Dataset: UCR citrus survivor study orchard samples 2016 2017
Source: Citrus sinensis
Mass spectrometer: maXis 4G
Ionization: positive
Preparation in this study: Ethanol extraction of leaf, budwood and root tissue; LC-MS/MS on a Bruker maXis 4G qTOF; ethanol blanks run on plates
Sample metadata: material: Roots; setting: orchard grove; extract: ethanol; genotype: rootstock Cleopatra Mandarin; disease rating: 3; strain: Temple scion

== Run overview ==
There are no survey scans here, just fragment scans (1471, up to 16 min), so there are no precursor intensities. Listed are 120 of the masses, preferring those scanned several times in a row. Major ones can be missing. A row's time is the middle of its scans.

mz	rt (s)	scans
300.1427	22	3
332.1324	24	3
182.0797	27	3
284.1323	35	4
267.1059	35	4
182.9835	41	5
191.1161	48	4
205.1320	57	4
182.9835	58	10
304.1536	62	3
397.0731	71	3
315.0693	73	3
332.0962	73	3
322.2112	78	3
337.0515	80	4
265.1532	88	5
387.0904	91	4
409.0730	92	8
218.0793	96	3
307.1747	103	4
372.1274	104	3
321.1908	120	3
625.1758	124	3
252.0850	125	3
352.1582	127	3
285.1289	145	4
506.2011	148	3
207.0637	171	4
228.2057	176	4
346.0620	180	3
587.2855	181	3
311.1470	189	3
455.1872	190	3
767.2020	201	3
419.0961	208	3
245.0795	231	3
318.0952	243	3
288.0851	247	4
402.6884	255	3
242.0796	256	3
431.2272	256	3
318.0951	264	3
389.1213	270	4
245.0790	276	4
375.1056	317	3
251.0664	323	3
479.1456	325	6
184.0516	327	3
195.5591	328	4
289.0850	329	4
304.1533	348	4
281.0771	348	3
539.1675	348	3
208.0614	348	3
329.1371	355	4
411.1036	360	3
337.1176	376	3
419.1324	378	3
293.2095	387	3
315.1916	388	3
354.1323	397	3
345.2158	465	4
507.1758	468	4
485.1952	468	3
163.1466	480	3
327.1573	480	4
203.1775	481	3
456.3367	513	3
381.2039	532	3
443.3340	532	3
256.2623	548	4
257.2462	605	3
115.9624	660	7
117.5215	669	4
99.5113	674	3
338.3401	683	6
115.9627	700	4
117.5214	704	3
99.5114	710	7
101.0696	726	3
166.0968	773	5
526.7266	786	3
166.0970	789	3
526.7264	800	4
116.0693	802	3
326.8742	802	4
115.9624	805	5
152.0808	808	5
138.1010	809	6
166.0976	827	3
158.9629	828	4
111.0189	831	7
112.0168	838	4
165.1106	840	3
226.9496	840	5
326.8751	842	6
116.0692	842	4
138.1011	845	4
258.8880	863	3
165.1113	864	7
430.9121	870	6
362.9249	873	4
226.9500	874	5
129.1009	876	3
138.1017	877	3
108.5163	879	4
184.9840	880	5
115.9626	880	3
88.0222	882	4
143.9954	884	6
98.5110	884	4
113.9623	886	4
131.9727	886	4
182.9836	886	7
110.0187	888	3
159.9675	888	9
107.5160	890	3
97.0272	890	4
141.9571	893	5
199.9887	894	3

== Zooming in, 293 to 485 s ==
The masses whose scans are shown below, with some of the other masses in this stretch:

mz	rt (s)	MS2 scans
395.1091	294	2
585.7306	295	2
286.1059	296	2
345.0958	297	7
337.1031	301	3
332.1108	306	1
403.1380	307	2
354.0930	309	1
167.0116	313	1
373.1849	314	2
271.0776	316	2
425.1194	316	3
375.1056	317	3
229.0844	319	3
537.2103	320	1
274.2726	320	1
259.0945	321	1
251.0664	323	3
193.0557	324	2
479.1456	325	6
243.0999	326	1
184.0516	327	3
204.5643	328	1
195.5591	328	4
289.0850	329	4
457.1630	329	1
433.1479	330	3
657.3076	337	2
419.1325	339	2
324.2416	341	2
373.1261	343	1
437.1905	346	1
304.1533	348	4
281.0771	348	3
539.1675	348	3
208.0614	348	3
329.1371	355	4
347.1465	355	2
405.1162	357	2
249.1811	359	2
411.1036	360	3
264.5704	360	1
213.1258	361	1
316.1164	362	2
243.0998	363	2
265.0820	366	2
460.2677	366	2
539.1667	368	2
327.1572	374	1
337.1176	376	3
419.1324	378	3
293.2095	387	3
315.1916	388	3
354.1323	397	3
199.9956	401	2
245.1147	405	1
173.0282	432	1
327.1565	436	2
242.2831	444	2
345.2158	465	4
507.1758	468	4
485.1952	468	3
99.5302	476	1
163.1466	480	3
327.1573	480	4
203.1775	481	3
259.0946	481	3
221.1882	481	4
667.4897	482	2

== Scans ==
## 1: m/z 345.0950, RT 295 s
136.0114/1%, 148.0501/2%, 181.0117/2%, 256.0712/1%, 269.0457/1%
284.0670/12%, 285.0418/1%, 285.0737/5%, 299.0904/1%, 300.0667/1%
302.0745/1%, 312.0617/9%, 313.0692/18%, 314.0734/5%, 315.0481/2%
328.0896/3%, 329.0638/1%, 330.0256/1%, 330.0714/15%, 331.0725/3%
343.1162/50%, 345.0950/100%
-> Ion formula C18H17O7+; adduct and structure open. Confidence 1.00. Class: Flavonoids.
Peak assignments: 345.0950 = C18H17O7+ precursor | 315.0481 = C16H11O7+ (loss of C2H6) | 313.0692 = C17H13O6+ (loss of CH4O) | 285.0737 = C16H13O5+ (loss of C2H4O2)

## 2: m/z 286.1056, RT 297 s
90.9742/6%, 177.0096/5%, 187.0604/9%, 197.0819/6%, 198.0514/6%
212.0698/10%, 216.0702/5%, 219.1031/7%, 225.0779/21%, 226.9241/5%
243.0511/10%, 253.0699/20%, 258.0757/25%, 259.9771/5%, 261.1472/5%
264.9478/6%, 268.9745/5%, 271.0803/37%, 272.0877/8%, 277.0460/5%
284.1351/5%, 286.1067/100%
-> Best ion formula, uncertain: C16H16NO4+.

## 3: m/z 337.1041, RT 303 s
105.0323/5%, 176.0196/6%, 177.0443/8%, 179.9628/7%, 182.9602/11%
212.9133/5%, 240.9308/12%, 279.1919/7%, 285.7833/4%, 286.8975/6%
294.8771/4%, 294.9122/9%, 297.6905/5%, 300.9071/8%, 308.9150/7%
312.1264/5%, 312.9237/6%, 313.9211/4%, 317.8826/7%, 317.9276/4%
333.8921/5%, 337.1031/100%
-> Best ion formula, uncertain: C18H18NaO5+. This ion alone may not settle the call.

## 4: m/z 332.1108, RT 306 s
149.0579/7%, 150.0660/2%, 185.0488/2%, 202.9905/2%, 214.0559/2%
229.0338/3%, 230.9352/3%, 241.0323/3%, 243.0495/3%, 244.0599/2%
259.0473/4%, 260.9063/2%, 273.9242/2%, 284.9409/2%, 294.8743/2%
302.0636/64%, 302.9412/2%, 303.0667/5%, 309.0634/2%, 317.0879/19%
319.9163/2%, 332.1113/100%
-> Ion C17H18NO6+, likely [M+H]+ of C17H17NO6; structure open. A better scan would help confirm this. Confidence 0.82.
Possible structures for C17H17NO6 [M+H]+ (probability): Citibrasine, COc1c(OC)c(OC)c2c(c1O)c(=O)c1cccc(O)c1n2C, p=0.13 | 1,6-dihydroxy-3,4,5-trimethoxy-10-methylacridin-9-one, COc1cc(O)c2c(=O)c3ccc(O)c(OC)c3n(C)c2c1OC, p=0.06 | Atalafoline, COc1ccc2c(=O)c3c(O)c(OC)c(O)cc3n(C)c2c1OC, p=0.03 | something else, p=0.78
Peak assignments: 332.1113 = C17H18NO6+ precursor | 302.0636 = C15H12NO6+ (loss of C2H6)

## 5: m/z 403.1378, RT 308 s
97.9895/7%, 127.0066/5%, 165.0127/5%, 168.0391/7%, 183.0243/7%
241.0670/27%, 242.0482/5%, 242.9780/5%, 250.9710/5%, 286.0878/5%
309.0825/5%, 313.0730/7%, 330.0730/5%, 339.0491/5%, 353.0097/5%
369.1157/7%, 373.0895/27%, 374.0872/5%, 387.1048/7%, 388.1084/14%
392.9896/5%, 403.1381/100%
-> Ion formula C21H23O8+; adduct and structure open. A better scan would help confirm this.

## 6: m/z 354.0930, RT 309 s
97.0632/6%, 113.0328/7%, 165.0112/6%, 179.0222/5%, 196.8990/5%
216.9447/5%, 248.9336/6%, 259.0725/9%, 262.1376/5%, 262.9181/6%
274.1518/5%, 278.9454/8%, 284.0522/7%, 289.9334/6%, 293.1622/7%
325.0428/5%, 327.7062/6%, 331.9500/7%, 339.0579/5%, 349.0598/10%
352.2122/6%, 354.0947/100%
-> Appears at about the same time as scan 4, and the two masses fit one molecule, C17H17NO6, as [M+H]+ there and [M+Na]+ here. So this ion is probably C17H17NNaO6+.

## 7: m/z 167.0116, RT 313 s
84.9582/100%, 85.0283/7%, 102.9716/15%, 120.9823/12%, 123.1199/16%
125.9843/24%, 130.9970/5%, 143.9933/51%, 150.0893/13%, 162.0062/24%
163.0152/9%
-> Reads as inorganic or metal-containing ion. Confidence 0.80.

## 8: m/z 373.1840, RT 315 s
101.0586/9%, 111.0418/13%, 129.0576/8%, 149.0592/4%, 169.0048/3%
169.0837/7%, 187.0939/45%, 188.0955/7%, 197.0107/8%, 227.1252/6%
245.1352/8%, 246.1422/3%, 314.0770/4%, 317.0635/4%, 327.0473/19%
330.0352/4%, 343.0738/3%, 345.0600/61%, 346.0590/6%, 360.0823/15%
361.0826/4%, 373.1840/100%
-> Best ion formula, uncertain: C18H29O8+. A better scan would help confirm this. Some main peaks are unassigned, so the spectrum may be mixed.

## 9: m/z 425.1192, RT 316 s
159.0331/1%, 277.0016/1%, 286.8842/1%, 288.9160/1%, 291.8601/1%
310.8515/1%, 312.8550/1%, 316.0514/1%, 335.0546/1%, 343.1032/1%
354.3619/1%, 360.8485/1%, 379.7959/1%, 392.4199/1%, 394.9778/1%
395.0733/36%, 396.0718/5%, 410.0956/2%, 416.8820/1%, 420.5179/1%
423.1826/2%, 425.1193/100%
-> Ion C21H22NaO8+, likely [M+Na]+ of C21H22O8; structure open. A better scan would help confirm this. Confidence 0.84.
Peak assignments: 425.1193 = C21H22NaO8+ precursor | 395.0733 = C19H16NaO8+ (loss of C2H6)

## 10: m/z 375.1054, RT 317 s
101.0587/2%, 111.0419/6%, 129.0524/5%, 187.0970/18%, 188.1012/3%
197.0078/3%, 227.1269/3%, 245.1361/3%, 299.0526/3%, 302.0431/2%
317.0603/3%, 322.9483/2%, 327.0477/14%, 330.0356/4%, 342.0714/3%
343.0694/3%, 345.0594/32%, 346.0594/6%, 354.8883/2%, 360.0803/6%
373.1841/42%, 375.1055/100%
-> Ion formula C19H19O8+; adduct and structure open.

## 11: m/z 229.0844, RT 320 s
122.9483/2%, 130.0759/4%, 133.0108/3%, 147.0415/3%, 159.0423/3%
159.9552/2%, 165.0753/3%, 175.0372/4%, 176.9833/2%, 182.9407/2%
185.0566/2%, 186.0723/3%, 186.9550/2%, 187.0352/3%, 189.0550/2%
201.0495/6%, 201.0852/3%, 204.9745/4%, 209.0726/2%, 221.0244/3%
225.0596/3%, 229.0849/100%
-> Best ion formula, uncertain: C14H13O3+. A better scan would help confirm this.

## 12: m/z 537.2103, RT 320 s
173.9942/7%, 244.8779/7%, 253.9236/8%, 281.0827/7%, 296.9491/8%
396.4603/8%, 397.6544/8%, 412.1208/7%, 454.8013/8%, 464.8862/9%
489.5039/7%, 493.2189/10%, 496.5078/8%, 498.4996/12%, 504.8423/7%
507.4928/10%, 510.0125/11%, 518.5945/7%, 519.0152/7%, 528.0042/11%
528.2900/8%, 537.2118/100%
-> Ion formula C30H33O9+; adduct and structure open. A better scan would help confirm this.

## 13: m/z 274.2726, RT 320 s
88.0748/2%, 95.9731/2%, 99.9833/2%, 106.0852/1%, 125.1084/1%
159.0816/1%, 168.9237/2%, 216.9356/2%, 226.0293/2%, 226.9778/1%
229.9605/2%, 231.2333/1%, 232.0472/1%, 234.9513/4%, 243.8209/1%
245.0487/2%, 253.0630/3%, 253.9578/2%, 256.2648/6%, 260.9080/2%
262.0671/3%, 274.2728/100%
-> Best ion formula, uncertain: C16H36NO2+.

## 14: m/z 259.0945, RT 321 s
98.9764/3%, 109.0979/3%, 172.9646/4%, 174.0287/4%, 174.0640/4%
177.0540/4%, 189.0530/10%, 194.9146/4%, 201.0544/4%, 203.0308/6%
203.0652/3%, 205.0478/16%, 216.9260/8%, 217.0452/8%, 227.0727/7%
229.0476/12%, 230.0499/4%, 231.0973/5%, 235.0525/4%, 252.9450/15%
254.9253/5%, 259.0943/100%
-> Ion formula C15H15O4+; adduct and structure open. A better scan would help confirm this.

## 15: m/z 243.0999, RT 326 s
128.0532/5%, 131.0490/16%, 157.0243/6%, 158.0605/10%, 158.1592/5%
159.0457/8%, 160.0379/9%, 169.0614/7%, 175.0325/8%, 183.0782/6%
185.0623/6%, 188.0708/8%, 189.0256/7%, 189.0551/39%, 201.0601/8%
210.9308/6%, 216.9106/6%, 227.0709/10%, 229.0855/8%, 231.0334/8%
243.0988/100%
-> Ion formula C15H15O3+; adduct and structure open. A better scan would help confirm this.

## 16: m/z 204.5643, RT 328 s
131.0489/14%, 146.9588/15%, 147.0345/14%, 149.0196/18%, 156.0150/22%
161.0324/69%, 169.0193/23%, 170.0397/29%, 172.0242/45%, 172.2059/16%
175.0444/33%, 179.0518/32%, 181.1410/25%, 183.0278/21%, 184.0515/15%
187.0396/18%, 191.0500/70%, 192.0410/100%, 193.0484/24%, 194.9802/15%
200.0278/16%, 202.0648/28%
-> Not annotated.

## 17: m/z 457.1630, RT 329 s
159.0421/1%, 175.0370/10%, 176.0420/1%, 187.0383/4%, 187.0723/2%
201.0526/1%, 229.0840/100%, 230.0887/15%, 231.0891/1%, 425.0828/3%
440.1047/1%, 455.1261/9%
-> Ion formula C28H25O6+; adduct and structure open. This ion alone may not settle the call. Confidence 0.91.
Peak assignments: 229.0840 = C14H13O3+ | 187.0383 = C11H7O3+

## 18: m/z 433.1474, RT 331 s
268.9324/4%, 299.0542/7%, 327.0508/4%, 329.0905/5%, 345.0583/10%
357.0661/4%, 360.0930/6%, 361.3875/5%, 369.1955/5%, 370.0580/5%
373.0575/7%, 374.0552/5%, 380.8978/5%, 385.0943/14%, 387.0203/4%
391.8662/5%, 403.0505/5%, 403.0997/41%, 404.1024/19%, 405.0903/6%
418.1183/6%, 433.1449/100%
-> Ion formula C22H25O9+; adduct and structure open. A better scan would help confirm this.

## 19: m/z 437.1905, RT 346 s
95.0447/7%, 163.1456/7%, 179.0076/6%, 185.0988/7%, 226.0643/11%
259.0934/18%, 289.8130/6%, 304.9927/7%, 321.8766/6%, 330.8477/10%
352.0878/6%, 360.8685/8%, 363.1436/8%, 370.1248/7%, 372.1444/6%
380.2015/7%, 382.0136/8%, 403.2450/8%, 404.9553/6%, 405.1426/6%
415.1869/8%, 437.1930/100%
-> Best ion formula, uncertain: C24H30NaO6+. This ion alone may not settle the call.

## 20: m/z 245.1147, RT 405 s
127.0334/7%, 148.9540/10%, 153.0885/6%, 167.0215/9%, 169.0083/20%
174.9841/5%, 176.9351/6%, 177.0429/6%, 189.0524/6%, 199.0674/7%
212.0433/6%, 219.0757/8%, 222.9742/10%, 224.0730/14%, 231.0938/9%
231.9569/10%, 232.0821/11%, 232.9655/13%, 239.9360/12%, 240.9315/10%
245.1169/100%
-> Best ion formula, uncertain: C15H17O3+. A better scan would help confirm this.

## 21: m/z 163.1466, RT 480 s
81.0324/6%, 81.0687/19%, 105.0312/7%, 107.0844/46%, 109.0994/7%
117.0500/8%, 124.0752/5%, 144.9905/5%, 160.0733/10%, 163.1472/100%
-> Ion formula C12H19+; adduct and structure open. A better scan would help confirm this. Confidence 0.91.
Peak assignments: 163.1472 = C12H19+ precursor | 107.0844 = C8H11+ (loss of C4H8) | 81.0687 = C6H9+ (loss of C6H10)

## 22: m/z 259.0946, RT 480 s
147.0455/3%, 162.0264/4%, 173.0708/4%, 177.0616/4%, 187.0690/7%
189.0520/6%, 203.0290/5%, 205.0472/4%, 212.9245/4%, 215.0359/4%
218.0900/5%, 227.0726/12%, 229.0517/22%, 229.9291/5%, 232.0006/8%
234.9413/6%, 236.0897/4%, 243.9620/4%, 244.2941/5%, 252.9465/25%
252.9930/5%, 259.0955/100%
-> Ion formula C15H15O4+; adduct and structure open. A better scan would help confirm this.

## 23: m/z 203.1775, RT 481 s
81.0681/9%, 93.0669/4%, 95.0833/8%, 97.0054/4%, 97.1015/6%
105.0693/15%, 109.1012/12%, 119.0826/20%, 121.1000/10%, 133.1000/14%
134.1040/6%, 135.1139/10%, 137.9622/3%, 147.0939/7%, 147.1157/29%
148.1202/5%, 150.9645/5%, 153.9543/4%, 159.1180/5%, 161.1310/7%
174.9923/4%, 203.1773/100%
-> Ion C15H23+, likely [M+H-H2O]+ of C15H24O; structure open. A better scan would help confirm this. Confidence 0.71.
Possible structures for C15H24O [M+H-H2O]+ (probability): CC1=C2C=C(C(C)C)CCC2(C)C(O)CC1, p=0.13 | CC(C)C1=CC2=C(CCC2(C)O)C(C)CC1, p=0.09 | something else, p=0.78
Peak assignments: 203.1773 = C15H23+ precursor | 161.1310 = C12H17+ (loss of C3H6) | 159.1180 = C12H15+ (loss of C3H8) | 147.1157 = C11H15+ (loss of C4H8) | 133.1000 = C10H13+ (loss of C5H10) | 121.1000 = C9H13+ (loss of C6H10) | 109.1012 = C8H13+ (loss of C7H10) | 105.0693 = C8H9+ (loss of C7H14) | 97.1015 = C7H13+ (loss of C8H10)

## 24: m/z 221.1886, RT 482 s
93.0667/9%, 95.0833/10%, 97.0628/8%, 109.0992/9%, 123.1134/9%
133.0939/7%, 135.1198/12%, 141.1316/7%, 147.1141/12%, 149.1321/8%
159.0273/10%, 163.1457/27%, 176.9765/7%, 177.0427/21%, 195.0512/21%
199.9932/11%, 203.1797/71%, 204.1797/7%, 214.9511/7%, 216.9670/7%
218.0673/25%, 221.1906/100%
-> Best ion formula, uncertain: C15H25O+.

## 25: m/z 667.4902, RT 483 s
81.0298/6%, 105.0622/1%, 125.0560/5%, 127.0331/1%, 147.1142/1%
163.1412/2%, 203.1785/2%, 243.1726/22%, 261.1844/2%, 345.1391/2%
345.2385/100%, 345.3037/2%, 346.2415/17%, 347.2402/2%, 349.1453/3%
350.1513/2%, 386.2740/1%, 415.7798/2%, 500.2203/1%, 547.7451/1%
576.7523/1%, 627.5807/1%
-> Best ion formula, uncertain: C40H68NaO6+. Confidence 0.57.
Peak assignments: 345.2385 = C20H34NaO3+ | 125.0560 = C5H10NaO2+ | 81.0298 = C3H6NaO+

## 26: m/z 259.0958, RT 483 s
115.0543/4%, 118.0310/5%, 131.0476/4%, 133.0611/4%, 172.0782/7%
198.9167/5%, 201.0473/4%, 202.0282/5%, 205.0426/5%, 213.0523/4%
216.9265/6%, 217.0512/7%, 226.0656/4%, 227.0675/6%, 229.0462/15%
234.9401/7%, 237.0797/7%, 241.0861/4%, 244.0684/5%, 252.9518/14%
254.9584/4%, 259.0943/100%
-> Best ion formula, uncertain: C15H15O4+.

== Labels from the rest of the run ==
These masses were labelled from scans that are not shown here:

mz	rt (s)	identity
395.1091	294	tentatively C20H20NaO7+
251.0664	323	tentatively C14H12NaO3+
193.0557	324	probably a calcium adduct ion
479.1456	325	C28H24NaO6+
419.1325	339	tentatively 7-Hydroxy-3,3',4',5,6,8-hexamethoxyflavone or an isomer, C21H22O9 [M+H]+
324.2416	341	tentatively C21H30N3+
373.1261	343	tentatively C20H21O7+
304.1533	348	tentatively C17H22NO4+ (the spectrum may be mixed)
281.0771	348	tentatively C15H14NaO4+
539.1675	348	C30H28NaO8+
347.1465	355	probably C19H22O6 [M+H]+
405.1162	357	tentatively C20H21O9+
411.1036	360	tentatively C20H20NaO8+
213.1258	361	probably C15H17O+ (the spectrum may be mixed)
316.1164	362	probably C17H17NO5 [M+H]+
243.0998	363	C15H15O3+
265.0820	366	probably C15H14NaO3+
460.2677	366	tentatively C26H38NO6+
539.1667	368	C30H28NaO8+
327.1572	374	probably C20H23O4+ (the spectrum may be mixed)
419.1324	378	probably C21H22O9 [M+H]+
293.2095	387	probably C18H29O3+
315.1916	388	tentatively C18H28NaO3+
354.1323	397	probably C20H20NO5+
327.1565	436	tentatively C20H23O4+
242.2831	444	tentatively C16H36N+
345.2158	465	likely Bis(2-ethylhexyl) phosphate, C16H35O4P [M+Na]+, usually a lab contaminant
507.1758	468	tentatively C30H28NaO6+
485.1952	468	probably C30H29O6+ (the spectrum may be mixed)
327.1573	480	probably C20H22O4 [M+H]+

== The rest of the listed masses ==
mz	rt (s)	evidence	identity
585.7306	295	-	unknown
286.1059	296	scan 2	tentatively C16H16NO4+
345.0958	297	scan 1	C18H17O7+
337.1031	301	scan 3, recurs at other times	tentatively C18H18NaO5+ (perhaps background, or a peak's tail)
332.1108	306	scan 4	probably C17H17NO6 [M+H]+
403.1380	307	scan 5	probably C21H23O8+
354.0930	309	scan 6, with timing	probably [M+Na]+ of the molecule that gives 332.1108 (C17H17NO6)
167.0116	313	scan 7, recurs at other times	probably an inorganic or metal-containing ion (perhaps background, or a peak's tail)
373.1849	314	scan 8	tentatively C18H29O8+ (the spectrum may be mixed)
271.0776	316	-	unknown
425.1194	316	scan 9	probably C21H22O8 [M+Na]+
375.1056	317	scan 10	probably C19H19O8+
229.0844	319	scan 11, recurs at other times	tentatively C14H13O3+ (perhaps background, or a peak's tail)
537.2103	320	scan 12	probably C30H33O9+
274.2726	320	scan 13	tentatively C16H36NO2+
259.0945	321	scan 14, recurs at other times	probably C15H15O4+ (perhaps background, or a peak's tail)
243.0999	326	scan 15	probably C15H15O3+
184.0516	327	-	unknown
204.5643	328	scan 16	unknown
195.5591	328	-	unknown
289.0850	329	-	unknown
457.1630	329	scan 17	probably C28H25O6+
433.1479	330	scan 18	probably C22H25O9+
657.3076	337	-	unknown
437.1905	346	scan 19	tentatively C24H30NaO6+
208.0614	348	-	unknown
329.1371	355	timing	probably [M+H-H2O]+ of the molecule that gives 347.1465 (C19H22O6)
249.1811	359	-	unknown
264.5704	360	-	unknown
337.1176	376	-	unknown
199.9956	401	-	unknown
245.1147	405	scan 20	tentatively C15H17O3+
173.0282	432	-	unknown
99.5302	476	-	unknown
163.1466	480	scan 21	probably C12H19+
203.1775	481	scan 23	probably C15H24O [M+H-H2O]+
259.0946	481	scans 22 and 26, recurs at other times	probably C15H15O4+ (perhaps background, or a peak's tail)
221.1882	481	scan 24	tentatively C15H25O+
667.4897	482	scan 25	tentatively C40H68NaO6+

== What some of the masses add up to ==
- At 306 s, 2 masses probably come from one molecule, C17H17NO6: 332.1108 [M+H]+ and 354.0930 [M+Na]+.
- At 355 s, 2 masses probably come from one molecule, C19H22O6: 347.1465 [M+H]+ and 329.1371 [M+H-H2O]+.